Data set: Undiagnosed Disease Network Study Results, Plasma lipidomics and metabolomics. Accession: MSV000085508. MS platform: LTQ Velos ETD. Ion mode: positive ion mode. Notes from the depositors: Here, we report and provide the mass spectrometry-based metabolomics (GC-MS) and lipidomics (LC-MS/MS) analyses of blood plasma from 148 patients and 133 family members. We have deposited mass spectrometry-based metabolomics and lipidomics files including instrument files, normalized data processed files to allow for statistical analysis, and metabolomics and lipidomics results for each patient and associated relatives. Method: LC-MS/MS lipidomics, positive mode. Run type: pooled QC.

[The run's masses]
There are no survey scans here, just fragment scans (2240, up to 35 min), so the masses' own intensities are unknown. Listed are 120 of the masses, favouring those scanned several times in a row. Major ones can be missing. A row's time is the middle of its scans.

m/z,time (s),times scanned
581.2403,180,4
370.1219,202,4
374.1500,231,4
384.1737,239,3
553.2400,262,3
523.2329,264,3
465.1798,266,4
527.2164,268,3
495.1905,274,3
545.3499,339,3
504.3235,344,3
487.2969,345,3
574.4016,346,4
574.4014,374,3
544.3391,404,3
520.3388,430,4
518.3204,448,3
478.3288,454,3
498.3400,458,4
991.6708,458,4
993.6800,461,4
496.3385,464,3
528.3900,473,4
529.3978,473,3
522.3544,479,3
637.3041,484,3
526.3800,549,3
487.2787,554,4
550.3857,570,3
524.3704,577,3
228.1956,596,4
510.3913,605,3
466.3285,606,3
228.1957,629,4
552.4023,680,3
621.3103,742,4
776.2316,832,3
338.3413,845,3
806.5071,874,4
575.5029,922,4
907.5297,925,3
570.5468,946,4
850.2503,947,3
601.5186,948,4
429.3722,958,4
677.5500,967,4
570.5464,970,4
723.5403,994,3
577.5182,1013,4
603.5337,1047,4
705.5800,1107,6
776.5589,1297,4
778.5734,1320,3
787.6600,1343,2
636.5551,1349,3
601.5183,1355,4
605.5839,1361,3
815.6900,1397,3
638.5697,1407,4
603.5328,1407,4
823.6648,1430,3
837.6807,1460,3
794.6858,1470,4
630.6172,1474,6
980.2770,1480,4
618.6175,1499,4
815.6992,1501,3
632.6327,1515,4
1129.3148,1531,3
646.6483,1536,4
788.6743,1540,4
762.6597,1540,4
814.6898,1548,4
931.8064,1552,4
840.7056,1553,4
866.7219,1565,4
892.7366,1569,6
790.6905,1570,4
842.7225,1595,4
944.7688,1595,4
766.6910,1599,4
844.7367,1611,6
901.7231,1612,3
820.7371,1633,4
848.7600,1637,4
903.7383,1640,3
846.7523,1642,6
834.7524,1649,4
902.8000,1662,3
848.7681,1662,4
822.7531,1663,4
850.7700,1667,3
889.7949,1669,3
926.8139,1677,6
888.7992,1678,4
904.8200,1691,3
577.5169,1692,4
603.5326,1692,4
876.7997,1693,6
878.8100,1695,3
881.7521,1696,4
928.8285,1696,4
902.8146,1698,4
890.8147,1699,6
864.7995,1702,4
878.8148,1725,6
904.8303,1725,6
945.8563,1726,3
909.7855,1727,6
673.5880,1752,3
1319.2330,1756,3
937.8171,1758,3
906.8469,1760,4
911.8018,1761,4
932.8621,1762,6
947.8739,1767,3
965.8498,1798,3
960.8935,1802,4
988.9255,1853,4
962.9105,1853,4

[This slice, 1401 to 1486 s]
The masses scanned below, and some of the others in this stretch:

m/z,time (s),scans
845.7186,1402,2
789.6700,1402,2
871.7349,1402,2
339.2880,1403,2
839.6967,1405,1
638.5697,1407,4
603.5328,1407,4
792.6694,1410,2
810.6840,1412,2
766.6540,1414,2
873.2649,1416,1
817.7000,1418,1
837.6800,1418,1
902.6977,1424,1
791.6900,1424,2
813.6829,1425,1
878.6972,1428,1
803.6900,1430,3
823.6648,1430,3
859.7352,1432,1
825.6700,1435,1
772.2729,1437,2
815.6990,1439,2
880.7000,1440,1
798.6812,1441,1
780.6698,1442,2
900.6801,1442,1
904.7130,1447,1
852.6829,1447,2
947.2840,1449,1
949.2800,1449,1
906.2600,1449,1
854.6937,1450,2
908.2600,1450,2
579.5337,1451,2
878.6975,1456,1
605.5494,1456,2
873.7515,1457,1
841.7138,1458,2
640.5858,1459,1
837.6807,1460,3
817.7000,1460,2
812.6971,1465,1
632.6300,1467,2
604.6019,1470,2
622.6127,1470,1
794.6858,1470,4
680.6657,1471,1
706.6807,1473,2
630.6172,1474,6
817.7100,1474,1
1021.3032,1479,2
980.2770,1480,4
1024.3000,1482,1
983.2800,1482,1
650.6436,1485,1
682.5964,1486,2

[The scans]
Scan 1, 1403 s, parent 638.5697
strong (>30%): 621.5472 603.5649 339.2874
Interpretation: Tentative composition C39H76NO5+. A better scan would help confirm this.

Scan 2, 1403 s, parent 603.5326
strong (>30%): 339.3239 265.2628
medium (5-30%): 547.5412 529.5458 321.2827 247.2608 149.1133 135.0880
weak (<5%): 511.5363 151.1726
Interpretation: Composition C39H71O4+; not identified further. A better scan would help confirm this. Some main peaks are unassigned, so the spectrum may be mixed.

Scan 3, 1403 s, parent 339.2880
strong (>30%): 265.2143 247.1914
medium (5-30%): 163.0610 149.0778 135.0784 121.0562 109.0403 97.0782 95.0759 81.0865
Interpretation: Composition C21H39O3+; not identified further. A better scan would help confirm this. Some main peaks are unassigned, so the spectrum may be mixed.

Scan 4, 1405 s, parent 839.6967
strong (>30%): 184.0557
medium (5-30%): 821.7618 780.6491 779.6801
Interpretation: Tentative composition C49H96N2O6P+. A better scan would help confirm this. Some main peaks are unassigned, so the spectrum may be mixed.

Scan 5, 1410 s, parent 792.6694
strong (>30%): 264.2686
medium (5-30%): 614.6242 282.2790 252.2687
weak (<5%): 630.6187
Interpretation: Probably HexCer 42:2;O2, C48H91NO8, as [M+H-H2O]+. Confidence 0.82.
Peak formulas, by exact mass: m/z 614.6242 C42H80NO+; m/z 282.2790 C18H36NO+; m/z 264.2686 C18H34N+; m/z 252.2687 C17H34N+

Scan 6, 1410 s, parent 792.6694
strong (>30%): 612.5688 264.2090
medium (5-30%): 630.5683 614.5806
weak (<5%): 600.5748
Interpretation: Probably HexCer 42:2;O2, C48H91NO8, as [M+H-H2O]+. A better scan would help confirm this. Confidence 0.73.
Peak formulas, by exact mass: m/z 630.5683 C37H76NO6+; m/z 614.5806 C45H74+•; m/z 264.2090 C17H28O2+•

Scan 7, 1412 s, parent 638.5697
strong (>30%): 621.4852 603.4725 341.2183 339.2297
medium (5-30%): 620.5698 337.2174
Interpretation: Tentative composition C39H76NO5+. Some main peaks are unassigned, so the spectrum may be mixed.

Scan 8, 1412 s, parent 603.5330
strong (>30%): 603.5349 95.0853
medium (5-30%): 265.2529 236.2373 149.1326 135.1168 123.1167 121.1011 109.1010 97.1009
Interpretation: Likely formula C39H72O5 ([M+H-H2O]+, ion C39H71O4+). Confidence 0.87. Likely class: Glycerolipids.
Peak formulas, by exact mass: m/z 603.5349 precursor; m/z 265.2529 C18H33O+; m/z 149.1326 C11H17+; m/z 135.1168 C10H15+; m/z 123.1167 C9H15+; m/z 121.1011 C9H13+; m/z 109.1010 C8H13+; m/z 97.1009 C7H13+; m/z 95.0853 C7H11+

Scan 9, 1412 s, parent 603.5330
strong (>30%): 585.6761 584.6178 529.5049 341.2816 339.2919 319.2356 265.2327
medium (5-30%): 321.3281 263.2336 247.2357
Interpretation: Tentative composition C39H71O4+. Some main peaks are unassigned, so the spectrum may be mixed.

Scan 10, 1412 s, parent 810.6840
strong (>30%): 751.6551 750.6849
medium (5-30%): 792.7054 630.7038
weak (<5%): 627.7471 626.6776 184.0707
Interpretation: Tentative composition C48H92NO8+. A better scan would help confirm this. Some main peaks are unassigned, so the spectrum may be mixed.

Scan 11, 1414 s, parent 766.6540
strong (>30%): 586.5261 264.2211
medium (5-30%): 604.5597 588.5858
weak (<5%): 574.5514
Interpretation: Composition C46H88NO7+; not identified further. A better scan would help confirm this.

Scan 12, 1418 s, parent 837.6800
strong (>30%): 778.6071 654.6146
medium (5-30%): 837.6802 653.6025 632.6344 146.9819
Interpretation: Probably SM 42:1;O2, C47H95N2O6P, as [M+Na]+. Confidence 0.87.
Peak formulas, by exact mass: m/z 837.6802 precursor; m/z 778.6071 C44H86NNaO6P+ (loss of C3H9N); m/z 654.6146 C42H81NNaO2+; m/z 632.6344 C42H82NO2+; m/z 146.9819 C2H5NaO4P+

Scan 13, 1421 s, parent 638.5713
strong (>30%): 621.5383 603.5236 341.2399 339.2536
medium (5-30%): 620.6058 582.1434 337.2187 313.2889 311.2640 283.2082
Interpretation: Likely formula C39H72O5 ([M+NH4]+, ion C39H76NO5+).

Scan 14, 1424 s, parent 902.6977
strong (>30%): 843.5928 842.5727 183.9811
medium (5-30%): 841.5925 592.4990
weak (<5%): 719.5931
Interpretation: Tentative composition C54H97NO7P+. A better scan would help confirm this.

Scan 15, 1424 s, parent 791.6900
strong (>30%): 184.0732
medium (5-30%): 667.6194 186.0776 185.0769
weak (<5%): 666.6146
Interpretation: Tentatively the lipid PE-Cer 43:0;O2 (C45H93N2O6P, [M+H]+). The selected precursor is its M+2 isotope peak. Confidence 0.60.

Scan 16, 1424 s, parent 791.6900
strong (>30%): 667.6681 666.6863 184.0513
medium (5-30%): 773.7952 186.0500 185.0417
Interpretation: Tentatively the lipid PE-Cer 43:0;O2 (C45H93N2O6P, [M+H]+). The selected precursor is its M+2 isotope peak. Confidence 0.62.

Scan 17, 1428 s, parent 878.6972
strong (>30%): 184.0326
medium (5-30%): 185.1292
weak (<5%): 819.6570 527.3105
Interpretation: Tentative composition C52H97NO7P+. A better scan would help confirm this.

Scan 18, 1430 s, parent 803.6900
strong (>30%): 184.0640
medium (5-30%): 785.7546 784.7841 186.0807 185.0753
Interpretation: Tentative composition C46H94N2O6P+. The selected precursor is its M+2 isotope peak. Confidence 0.58.

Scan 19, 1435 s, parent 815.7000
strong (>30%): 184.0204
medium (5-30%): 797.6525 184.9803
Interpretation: Composition C47H96N2O6P+; not identified further. A better scan would help confirm this. Some main peaks are unassigned, so the spectrum may be mixed.

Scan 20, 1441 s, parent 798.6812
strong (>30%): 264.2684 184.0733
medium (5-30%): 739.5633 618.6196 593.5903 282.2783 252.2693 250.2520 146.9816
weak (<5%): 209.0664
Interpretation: [M+H]+ of HexCer 18:1;O2/23:0, C47H91NO8 (rule-based lipid annotation).
Peak formulas, by exact mass: m/z 618.6196 C41H80NO2+; m/z 282.2783 C18H36NO+; m/z 264.2684 C18H34N+; m/z 252.2693 C17H34N+; m/z 250.2520 C17H32N+; m/z 209.0664 C7H13O7+

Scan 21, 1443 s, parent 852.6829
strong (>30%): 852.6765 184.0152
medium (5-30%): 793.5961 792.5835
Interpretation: Probably PC O-42:4, C50H94NO7P, as [M+H]+. A better scan would help confirm this. Confidence 0.78.
Peak formulas, by exact mass: m/z 852.6765 precursor; m/z 184.0152 C7H7NO3P+

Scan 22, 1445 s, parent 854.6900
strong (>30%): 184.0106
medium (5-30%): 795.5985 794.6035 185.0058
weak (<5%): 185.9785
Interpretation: Tentative composition C50H95NO7P+. The selected precursor is its M+2 isotope peak.

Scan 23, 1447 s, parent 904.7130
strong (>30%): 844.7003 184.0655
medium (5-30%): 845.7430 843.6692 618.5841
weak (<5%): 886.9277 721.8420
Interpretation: Tentative composition C54H99NO7P+. A better scan would help confirm this. Confidence 0.75.
Peak formulas, by exact mass: m/z 618.5841 C40H76NO3+

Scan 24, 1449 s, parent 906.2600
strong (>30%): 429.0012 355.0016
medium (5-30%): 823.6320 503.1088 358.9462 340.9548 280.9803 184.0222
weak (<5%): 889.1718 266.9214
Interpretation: Likely siloxane background ion. A better scan would help confirm this. Confidence 0.93.

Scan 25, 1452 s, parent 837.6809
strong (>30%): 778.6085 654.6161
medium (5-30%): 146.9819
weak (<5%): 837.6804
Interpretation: Probably SM 42:1;O2, C47H95N2O6P, as [M+Na]+. Confidence 0.83.
Peak formulas, by exact mass: m/z 837.6804 precursor; m/z 778.6085 C44H86NNaO6P+ (loss of C3H9N); m/z 146.9819 C2H5NaO4P+

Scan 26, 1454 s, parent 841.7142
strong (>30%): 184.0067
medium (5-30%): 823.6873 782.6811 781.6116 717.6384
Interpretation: Tentative composition C49H98N2O6P+. Confidence 0.51.
Peak formulas, by exact mass: m/z 782.6811 C47H93NO5P+ (loss of C2H5NO)

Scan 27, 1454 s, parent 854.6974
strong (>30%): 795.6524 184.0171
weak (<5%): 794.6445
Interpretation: Tentative composition C50H97NO7P+.

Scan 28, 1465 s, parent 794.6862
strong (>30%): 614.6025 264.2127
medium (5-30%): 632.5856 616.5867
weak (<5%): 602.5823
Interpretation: Composition C48H92NO7+; not identified further. A better scan would help confirm this.

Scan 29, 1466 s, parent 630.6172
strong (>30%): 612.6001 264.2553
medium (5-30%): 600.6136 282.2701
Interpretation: Likely inorganic or metal-containing ion. Confidence 0.80.

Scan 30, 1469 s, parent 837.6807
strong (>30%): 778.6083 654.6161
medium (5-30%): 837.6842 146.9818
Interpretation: Probably SM 42:1;O2, C47H95N2O6P, as [M+Na]+. Confidence 0.83.
Peak formulas, by exact mass: m/z 837.6842 precursor; m/z 778.6083 C44H86NNaO6P+ (loss of C3H9N); m/z 146.9818 C2H5NaO4P+

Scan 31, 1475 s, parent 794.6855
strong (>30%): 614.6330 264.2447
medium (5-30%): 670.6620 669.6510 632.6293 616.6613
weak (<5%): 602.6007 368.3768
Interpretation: Probably HexCer 42:1;O2, C48H93NO8, as [M+H-H2O]+. Confidence 0.84.
Peak formulas, by exact mass: m/z 670.6620 C46H86O2+•

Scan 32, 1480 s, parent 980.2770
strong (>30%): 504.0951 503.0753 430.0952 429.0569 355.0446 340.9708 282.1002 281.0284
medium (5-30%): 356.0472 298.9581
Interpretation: Likely siloxane background ion. A better scan would help confirm this. Confidence 0.93.

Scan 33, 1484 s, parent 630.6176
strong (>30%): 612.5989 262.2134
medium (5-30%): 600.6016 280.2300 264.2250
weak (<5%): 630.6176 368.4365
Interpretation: Likely inorganic or metal-containing ion. Confidence 0.80.

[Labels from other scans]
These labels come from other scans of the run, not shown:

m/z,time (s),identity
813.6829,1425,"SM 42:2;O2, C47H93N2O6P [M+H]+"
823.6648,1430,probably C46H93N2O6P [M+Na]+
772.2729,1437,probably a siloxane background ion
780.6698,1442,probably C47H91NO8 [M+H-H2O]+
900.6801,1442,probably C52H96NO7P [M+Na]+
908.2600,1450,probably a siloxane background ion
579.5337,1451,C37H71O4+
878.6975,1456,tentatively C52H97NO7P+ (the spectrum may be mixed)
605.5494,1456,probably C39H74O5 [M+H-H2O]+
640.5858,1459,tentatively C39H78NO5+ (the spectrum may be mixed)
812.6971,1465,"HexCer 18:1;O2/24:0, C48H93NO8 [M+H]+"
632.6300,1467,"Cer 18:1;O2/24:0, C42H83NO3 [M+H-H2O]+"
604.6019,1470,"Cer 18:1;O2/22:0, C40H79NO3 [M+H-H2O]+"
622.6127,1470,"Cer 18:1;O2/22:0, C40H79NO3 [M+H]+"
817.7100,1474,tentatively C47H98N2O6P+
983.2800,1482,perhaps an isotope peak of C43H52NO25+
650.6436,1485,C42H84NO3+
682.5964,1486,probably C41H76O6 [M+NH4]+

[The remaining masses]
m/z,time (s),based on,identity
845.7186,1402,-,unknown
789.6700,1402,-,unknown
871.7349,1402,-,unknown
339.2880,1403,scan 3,probably C21H39O3+ (the spectrum may be mixed)
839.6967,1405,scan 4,tentatively C49H96N2O6P+ (the spectrum may be mixed)
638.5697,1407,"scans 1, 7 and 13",probably C39H72O5 [M+NH4]+
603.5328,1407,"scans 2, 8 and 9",probably C39H72O5 [M+H-H2O]+
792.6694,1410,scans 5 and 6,"likely HexCer 42:2;O2, C48H91NO8 [M+H-H2O]+"
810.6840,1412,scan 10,tentatively C48H92NO8+ (the spectrum may be mixed)
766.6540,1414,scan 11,probably C46H88NO7+
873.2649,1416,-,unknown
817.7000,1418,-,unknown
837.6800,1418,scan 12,"likely SM 42:1;O2, C47H95N2O6P [M+Na]+"
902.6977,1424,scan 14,tentatively C54H97NO7P+
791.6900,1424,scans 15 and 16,perhaps an isotope peak of C45H94N2O6P+
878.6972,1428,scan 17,tentatively C52H97NO7P+
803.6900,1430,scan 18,perhaps an isotope peak of C46H94N2O6P+
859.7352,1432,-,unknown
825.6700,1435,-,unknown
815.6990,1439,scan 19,probably C47H96N2O6P+ (the spectrum may be mixed)
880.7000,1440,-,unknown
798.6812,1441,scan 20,"HexCer 18:1;O2/23:0, C47H91NO8 [M+H]+"
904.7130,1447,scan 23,tentatively C54H99NO7P+
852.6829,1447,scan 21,"likely PC O-42:4, C50H94NO7P [M+H]+"
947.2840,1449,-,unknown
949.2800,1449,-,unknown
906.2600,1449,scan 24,probably a siloxane background ion
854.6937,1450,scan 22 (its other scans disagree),perhaps an isotope peak of C50H95NO7P+
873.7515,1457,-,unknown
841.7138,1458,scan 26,tentatively C49H98N2O6P+
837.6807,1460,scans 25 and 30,"likely SM 42:1;O2, C47H95N2O6P [M+Na]+"
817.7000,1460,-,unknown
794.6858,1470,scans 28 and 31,"likely HexCer 42:1;O2, C48H93NO8 [M+H-H2O]+"
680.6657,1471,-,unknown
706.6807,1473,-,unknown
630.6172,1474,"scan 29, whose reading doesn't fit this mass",unknown
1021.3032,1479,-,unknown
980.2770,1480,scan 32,probably a siloxane background ion
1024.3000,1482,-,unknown